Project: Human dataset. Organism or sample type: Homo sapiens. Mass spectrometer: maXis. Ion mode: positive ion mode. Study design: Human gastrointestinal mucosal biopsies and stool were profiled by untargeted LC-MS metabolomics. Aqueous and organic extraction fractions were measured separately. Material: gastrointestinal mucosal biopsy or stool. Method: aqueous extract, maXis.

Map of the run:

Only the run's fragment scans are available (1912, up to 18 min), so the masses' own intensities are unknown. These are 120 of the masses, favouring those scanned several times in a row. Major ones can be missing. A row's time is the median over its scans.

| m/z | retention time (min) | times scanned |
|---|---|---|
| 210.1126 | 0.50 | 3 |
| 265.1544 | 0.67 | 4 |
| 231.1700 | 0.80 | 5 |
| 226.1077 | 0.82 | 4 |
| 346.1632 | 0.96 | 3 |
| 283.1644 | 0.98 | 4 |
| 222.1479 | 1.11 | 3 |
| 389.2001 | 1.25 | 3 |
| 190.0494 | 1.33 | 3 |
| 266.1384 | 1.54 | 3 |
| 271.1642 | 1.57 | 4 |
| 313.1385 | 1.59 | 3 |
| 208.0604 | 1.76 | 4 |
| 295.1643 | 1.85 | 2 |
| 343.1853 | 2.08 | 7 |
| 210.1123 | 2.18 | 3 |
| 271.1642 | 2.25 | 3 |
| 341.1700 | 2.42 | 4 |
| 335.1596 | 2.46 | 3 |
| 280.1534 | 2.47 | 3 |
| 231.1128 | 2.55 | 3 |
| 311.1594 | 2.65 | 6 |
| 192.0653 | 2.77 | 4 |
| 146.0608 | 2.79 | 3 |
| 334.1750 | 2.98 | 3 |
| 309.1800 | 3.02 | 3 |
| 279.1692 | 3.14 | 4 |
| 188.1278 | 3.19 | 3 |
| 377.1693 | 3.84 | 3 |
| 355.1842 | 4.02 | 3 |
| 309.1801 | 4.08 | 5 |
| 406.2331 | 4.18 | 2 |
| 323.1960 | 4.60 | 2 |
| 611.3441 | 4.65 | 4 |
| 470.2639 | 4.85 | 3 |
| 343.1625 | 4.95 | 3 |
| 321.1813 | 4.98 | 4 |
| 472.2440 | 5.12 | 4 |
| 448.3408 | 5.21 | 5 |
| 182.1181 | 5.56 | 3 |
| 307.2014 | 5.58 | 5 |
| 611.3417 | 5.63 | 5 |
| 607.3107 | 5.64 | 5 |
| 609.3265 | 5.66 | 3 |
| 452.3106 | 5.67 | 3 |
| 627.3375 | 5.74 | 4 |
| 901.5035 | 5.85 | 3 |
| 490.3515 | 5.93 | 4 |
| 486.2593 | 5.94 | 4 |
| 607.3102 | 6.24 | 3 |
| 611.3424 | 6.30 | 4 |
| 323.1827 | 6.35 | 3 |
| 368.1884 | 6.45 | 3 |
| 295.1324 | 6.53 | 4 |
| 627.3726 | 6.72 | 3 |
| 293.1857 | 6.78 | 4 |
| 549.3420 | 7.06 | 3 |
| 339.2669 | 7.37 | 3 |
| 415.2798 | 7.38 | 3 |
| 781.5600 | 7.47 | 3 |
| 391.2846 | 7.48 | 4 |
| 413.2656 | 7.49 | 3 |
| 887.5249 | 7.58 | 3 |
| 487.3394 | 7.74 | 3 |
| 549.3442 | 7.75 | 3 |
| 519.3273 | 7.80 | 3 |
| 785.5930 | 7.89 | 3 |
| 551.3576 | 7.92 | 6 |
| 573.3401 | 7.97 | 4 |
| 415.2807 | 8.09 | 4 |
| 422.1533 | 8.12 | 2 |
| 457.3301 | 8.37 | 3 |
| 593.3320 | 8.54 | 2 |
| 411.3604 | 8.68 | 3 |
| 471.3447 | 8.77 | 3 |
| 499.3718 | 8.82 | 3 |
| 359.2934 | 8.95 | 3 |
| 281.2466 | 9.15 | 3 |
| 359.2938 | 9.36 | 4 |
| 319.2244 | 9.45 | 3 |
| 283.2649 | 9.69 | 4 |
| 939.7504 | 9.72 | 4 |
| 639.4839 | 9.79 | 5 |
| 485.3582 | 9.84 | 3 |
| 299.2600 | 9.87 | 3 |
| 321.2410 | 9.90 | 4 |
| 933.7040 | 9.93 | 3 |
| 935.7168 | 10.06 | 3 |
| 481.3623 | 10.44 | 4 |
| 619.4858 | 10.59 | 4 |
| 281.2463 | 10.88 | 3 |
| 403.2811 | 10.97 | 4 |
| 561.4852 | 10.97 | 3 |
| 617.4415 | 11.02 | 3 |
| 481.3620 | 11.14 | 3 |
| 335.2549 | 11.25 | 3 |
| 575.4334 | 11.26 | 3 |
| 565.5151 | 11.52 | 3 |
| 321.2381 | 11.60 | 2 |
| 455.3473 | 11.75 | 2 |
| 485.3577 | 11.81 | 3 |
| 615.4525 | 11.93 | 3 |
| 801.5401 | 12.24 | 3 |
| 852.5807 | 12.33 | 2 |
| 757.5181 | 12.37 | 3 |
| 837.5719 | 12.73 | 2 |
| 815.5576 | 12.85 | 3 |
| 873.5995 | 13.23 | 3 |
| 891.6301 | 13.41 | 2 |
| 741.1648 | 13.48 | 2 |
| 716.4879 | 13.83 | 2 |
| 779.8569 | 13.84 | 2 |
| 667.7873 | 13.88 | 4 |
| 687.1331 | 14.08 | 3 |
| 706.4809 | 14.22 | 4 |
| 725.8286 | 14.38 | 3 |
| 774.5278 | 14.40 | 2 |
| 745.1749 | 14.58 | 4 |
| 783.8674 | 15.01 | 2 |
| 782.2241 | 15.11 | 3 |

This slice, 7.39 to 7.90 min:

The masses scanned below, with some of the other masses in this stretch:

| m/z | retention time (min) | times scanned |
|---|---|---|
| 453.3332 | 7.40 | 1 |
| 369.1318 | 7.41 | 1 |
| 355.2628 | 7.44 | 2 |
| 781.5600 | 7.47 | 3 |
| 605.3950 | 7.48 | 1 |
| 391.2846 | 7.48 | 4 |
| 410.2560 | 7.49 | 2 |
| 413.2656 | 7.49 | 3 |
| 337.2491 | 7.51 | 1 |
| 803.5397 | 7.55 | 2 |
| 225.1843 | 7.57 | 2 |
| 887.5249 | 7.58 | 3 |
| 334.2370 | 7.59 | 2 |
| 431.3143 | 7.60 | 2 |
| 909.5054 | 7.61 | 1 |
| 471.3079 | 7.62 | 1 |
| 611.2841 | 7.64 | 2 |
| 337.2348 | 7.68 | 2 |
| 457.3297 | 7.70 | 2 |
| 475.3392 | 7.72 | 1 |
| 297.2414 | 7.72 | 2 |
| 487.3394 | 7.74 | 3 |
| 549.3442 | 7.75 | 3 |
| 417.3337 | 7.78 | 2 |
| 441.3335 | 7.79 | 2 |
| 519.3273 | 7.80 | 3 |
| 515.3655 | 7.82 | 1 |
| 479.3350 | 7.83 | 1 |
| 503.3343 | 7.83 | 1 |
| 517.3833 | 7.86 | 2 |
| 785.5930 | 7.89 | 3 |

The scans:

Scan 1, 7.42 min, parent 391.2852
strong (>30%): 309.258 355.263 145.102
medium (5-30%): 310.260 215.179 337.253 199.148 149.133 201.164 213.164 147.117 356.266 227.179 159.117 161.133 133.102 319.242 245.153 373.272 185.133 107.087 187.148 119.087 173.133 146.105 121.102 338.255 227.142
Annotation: Level 2: 12-Ketolithocholic acid | C24H38O4 | [M+H]+ | CC12C(=O)CC3C(CCC4CC(O)CCC43C)C1CCC2C(C)CCC(=O)O.
Assigned peaks: 373.272 C24H37O3+; 355.263 C24H35O2+; 337.253 C24H33O+; 319.242 C24H31+; 309.258 C23H33+; 245.153 C16H21O2+; 227.179 C17H23+; 215.179 C16H23+; 213.164 C16H21+; 201.164 C15H21+; 199.148 C15H19+; 187.148 C14H19+; 185.133 C14H17+; 173.133 C13H17+; 161.133 C12H17+; 159.117 C12H15+; 149.133 C11H17+; 147.117 C11H15+; 133.102 C10H13+; 121.102 C9H13+

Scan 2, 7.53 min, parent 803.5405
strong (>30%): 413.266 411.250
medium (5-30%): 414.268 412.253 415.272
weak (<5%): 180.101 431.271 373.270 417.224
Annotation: Elutes with scan 1, and together they fit one molecule, C24H38O4, as [M+H]+ there and [2M+Na]+ here. The ion is then C48H76NaO8+.
Assigned peaks: 413.266 C24H38NaO4+; 411.250 C24H36NaO4+

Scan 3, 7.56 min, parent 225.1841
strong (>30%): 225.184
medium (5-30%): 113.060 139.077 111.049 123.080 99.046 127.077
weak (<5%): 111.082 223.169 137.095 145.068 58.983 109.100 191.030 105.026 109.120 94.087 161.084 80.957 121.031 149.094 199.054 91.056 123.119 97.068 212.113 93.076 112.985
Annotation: Ion formula C14H25O2+; adduct and structure open.

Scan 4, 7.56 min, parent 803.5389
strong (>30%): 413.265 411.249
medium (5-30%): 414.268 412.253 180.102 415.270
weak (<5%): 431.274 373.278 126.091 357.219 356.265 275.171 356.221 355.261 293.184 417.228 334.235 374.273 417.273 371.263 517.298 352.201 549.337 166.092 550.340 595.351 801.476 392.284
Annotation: Elutes with scan 1, and the two masses fit one molecule, C24H38O4, as [M+H]+ there and [2M+Na]+ here. The ion is then C48H76NaO8+.
Assigned peaks: 413.265 C24H38NaO4+; 411.249 C24H36NaO4+

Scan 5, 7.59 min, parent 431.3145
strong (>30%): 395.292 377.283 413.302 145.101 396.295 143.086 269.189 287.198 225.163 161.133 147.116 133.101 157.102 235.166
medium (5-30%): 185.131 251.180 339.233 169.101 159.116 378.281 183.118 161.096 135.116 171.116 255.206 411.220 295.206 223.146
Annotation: Ion formula C27H43O4+; adduct and structure open. (p = 1.00).
Assigned peaks: 395.292 C27H39O2+; 377.283 C27H37O+; 269.189 C19H25O+; 225.163 C17H21+; 183.118 C14H15+; 171.116 C13H15+; 169.101 C13H13+; 161.133 C12H17+; 161.096 C11H13O+; 157.102 C12H13+; 147.116 C11H15+; 145.101 C11H13+; 143.086 C11H11+; 133.101 C10H13+

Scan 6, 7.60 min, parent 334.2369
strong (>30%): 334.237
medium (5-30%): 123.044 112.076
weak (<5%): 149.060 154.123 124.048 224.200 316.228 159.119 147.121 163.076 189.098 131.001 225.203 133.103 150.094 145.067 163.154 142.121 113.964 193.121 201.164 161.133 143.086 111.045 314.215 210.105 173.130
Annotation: Ion formula C20H32NO3+; adduct and structure open. (p = 0.99).
Assigned peaks: 334.237 C20H32NO3+ (precursor); 316.228 C20H30NO2+; 224.200 C14H26NO+; 201.164 C15H21+; 163.076 C10H11O2+; 161.133 C12H17+; 154.123 C9H16NO+; 149.060 C9H9O2+; 143.086 C11H11+; 123.044 C7H7O2+; 112.076 C6H10NO+

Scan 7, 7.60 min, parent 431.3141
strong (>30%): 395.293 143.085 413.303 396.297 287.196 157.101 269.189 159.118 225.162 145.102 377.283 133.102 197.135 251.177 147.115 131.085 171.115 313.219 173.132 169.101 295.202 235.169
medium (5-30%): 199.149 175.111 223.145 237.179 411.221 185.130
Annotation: Ion formula C27H43O4+; adduct and structure open. (p = 1.00).
Assigned peaks: 413.303 C27H41O3+; 395.293 C27H39O2+; 377.283 C27H37O+; 269.189 C19H25O+; 235.169 C15H23O2+; 199.149 C15H19+; 175.111 C12H15O+; 173.132 C13H17+; 169.101 C13H13+; 157.101 C12H13+; 145.102 C11H13+; 143.085 C11H11+; 133.102 C10H13+; 131.085 C10H11+

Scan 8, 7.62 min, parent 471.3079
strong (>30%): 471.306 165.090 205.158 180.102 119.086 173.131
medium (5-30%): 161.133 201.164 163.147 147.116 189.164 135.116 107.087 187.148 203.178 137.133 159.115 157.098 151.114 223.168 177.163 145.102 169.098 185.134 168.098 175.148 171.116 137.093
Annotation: Low-mass fragments fit 161.133 C12H17+, 147.116 C11H15+, 137.133 C10H17+, 119.086 C9H11+. No confident formula. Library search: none.

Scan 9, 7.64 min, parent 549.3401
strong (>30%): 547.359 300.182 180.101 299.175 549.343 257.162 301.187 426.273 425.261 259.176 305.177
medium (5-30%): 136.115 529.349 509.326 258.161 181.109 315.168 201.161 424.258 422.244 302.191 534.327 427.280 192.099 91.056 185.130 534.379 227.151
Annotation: No confident formula. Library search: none.

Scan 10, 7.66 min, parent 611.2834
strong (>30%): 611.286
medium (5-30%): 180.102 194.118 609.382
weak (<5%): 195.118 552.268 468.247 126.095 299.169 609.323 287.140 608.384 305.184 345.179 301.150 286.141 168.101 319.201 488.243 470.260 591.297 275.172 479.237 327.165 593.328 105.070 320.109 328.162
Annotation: Low-mass fragments fit 105.070 C8H9+. No confident formula. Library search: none.

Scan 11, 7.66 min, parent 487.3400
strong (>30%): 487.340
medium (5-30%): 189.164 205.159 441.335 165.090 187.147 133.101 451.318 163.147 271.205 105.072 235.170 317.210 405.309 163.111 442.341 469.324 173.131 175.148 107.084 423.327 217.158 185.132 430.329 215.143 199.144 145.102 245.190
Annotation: Ion formula C30H47O5+; adduct and structure open. (p = 1.00).
Assigned peaks: 487.340 C30H47O5+ (precursor); 451.318 C30H43O3+; 441.335 C29H45O3+; 423.327 C29H43O2+; 317.210 C20H29O3+; 271.205 C19H27O+; 245.190 C17H25O+; 235.170 C15H23O2+; 217.158 C15H21O+; 215.143 C15H19O+; 205.159 C14H21O+; 189.164 C14H21+; 187.147 C14H19+; 185.132 C14H17+; 175.148 C13H19+; 165.090 C10H13O2+; 163.147 C12H19+; 145.102 C11H13+; 133.101 C10H13+
Structure candidates for C30H46O5 [M+H]+, most likely first: Quillaic acid, CC1(C)CCC2(C(=O)O)C(O)CC3(C)C(=CCC4C5(C)CCC(O)C(C)(C=O)C5CCC43C)C2C1 7%; Bassic acid, CC1(C)CCC2(C(=O)O)CCC3(C)C(=CCC4C5(C)CC(O)C(O)C(C)(CO)C5=CCC43C)C2C1 5%; not listed 88%

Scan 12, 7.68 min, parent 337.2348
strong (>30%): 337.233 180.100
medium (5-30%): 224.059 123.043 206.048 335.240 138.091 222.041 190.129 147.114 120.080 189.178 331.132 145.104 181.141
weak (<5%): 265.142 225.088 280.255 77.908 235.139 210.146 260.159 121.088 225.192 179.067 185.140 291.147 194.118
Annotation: Low-mass fragments fit 120.080 C8H10N+. Possible markers: 120.080 (phenylalanine immonium). No confident formula. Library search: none.

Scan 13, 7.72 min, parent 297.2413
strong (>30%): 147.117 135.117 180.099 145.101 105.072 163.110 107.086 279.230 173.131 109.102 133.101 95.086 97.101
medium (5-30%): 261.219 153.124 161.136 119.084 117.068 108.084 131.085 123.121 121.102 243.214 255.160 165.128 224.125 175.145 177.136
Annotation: Ion formula C18H33O3+; adduct and structure open. Much of the strong signal is not assigned to this ion.

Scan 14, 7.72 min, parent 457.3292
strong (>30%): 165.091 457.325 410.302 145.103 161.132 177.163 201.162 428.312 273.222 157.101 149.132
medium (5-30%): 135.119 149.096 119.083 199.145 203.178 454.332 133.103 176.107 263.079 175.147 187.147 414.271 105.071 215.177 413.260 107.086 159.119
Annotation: Low-mass fragments fit 161.132 C12H17+, 157.101 C12H13+, 149.132 C11H17+, 107.086 C8H11+. No confident formula. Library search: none.

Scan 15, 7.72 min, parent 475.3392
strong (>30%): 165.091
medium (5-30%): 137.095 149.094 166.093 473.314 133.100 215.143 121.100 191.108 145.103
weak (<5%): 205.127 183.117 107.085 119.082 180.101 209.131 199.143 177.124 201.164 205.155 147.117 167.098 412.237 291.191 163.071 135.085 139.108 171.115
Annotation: Best ion formula, uncertain: C29H47O5+. (p = 0.83).
Assigned peaks: 215.143 C15H19O+; 183.117 C14H15+; 165.091 C10H13O2+; 137.095 C9H13O+; 121.100 C9H13+; 107.085 C8H11+

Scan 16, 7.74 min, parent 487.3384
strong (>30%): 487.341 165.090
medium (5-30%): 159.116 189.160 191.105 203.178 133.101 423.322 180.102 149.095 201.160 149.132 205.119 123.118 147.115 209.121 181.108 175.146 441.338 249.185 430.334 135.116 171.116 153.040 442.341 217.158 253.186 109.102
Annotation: Ion formula C30H47O5+; adduct and structure open. A better scan would help confirm this.

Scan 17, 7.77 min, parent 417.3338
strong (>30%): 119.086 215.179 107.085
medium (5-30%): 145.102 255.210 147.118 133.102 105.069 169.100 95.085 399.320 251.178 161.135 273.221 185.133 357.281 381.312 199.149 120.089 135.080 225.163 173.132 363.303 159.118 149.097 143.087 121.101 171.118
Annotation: Ion formula C27H45O3+; adduct and structure open. (p = 0.98).
Assigned peaks: 363.303 C27H39+; 273.221 C19H29O+; 255.210 C19H27+; 225.163 C17H21+; 215.179 C16H23+; 185.133 C14H17+; 173.132 C13H17+; 171.118 C13H15+; 169.100 C13H13+; 149.097 C10H13O+; 147.118 C11H15+; 145.102 C11H13+; 135.080 C9H11O+; 133.102 C10H13+; 121.101 C9H13+; 119.086 C9H11+; 107.085 C8H11+; 105.069 C8H9+; 95.085 C7H11+

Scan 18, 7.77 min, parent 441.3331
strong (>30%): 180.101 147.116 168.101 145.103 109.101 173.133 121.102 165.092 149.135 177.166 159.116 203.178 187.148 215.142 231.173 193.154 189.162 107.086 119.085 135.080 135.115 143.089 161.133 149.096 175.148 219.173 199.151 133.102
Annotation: Best ion formula, uncertain: C29H45O3+. Possibly formed in the source.

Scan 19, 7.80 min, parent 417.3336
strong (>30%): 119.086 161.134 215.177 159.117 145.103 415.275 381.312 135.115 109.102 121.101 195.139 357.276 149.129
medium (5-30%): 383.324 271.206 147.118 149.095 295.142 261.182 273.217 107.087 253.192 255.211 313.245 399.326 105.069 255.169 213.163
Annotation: Ion formula C27H45O3+; adduct and structure open. A better scan would help confirm this.

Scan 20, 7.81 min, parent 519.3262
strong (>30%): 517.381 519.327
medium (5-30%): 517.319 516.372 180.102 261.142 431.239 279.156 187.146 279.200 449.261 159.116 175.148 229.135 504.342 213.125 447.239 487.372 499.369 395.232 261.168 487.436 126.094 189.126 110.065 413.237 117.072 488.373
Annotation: No confident formula. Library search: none.

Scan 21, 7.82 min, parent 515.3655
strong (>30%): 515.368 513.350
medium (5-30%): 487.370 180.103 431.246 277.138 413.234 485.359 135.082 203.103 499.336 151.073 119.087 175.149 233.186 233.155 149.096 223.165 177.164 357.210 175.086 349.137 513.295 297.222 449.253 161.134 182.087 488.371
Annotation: Losses from the precursor: CO to 487.370. Low-mass fragments fit 149.096 C10H13O+. No confident formula. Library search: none.

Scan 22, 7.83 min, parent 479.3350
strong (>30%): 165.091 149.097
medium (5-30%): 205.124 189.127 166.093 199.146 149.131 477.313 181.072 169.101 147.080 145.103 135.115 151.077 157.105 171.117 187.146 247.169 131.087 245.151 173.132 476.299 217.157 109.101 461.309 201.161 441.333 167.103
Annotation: Best ion formula, uncertain: C28H47O6+. (p = 0.54).
Assigned peaks: 247.169 C16H23O2+; 205.124 C13H17O2+; 189.127 C13H17O+; 181.072 C6H13O6+; 173.132 C13H17+; 171.117 C13H15+; 169.101 C13H13+; 165.091 C10H13O2+; 147.080 C10H11O+; 109.101 C8H13+

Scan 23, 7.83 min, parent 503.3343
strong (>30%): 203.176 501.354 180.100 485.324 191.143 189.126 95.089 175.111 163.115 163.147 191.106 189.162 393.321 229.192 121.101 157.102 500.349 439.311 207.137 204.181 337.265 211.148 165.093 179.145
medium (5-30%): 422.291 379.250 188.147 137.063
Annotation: Best ion formula, uncertain: C30H47O6+. Much of the strong signal is not assigned to this ion.

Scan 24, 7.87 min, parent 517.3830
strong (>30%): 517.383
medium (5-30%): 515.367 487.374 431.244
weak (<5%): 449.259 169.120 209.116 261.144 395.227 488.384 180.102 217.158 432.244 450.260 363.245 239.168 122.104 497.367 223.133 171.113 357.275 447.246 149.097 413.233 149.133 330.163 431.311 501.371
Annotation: Losses from the precursor: CH2O to 487.374. Low-mass fragments fit 149.133 C11H17+, 149.097 C10H13O+. Tentative formulas, best first: C27H53N2O7+, score 0.32. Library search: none.

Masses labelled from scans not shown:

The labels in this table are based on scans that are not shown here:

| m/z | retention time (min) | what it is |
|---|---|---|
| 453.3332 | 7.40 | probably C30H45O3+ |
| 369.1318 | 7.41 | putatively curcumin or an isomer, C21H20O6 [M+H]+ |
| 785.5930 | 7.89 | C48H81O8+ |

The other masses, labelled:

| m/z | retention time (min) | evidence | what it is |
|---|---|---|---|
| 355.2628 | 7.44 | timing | probably [M+H-2H2O]+ of the molecule that gives 391.2846 (putatively 12-Ketolithocholic acid) |
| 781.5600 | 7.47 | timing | probably [2M+H]+ of the molecule that gives 391.2846 (putatively 12-Ketolithocholic acid) |
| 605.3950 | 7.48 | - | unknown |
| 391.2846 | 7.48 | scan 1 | putatively 12-Ketolithocholic acid, C24H38O4 [M+H]+ |
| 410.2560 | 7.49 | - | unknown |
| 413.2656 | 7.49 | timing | probably [M+Na]+ of the molecule that gives 391.2846 (putatively 12-Ketolithocholic acid) |
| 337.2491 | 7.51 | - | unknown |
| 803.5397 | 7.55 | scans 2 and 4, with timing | probably [2M+Na]+ of the molecule that gives 391.2846 (putatively 12-Ketolithocholic acid) |
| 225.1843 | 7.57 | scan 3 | probably C14H25O2+ |
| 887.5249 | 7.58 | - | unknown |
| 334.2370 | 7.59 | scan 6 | C20H32NO3+ |
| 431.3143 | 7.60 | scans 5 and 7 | C27H43O4+ |
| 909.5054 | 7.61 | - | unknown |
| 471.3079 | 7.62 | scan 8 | unknown |
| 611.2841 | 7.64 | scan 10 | unknown |
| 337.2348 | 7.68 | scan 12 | unknown |
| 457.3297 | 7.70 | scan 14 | unknown |
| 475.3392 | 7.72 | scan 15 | tentatively C29H47O5+ |
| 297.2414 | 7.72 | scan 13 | probably C18H33O3+ (the spectrum may be mixed) |
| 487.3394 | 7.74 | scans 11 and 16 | C30H47O5+ |
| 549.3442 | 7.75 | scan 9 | unknown |
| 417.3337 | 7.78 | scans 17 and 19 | C27H45O3+ |
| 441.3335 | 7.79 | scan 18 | tentatively C29H45O3+ |
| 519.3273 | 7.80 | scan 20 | unknown |
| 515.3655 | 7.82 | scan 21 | unknown |
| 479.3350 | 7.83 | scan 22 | tentatively C28H47O6+ |
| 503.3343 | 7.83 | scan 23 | tentatively C30H47O6+ (the spectrum may be mixed) |
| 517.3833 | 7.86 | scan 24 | unknown |

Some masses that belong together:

- At 7.48 min, 5 masses probably come from one molecule, putatively 12-Ketolithocholic acid (C24H38O4): 391.2846 [M+H]+, 413.2656 [M+Na]+, 355.2628 [M+H-2H2O]+, 781.5600 [2M+H]+ and 803.5397 [2M+Na]+.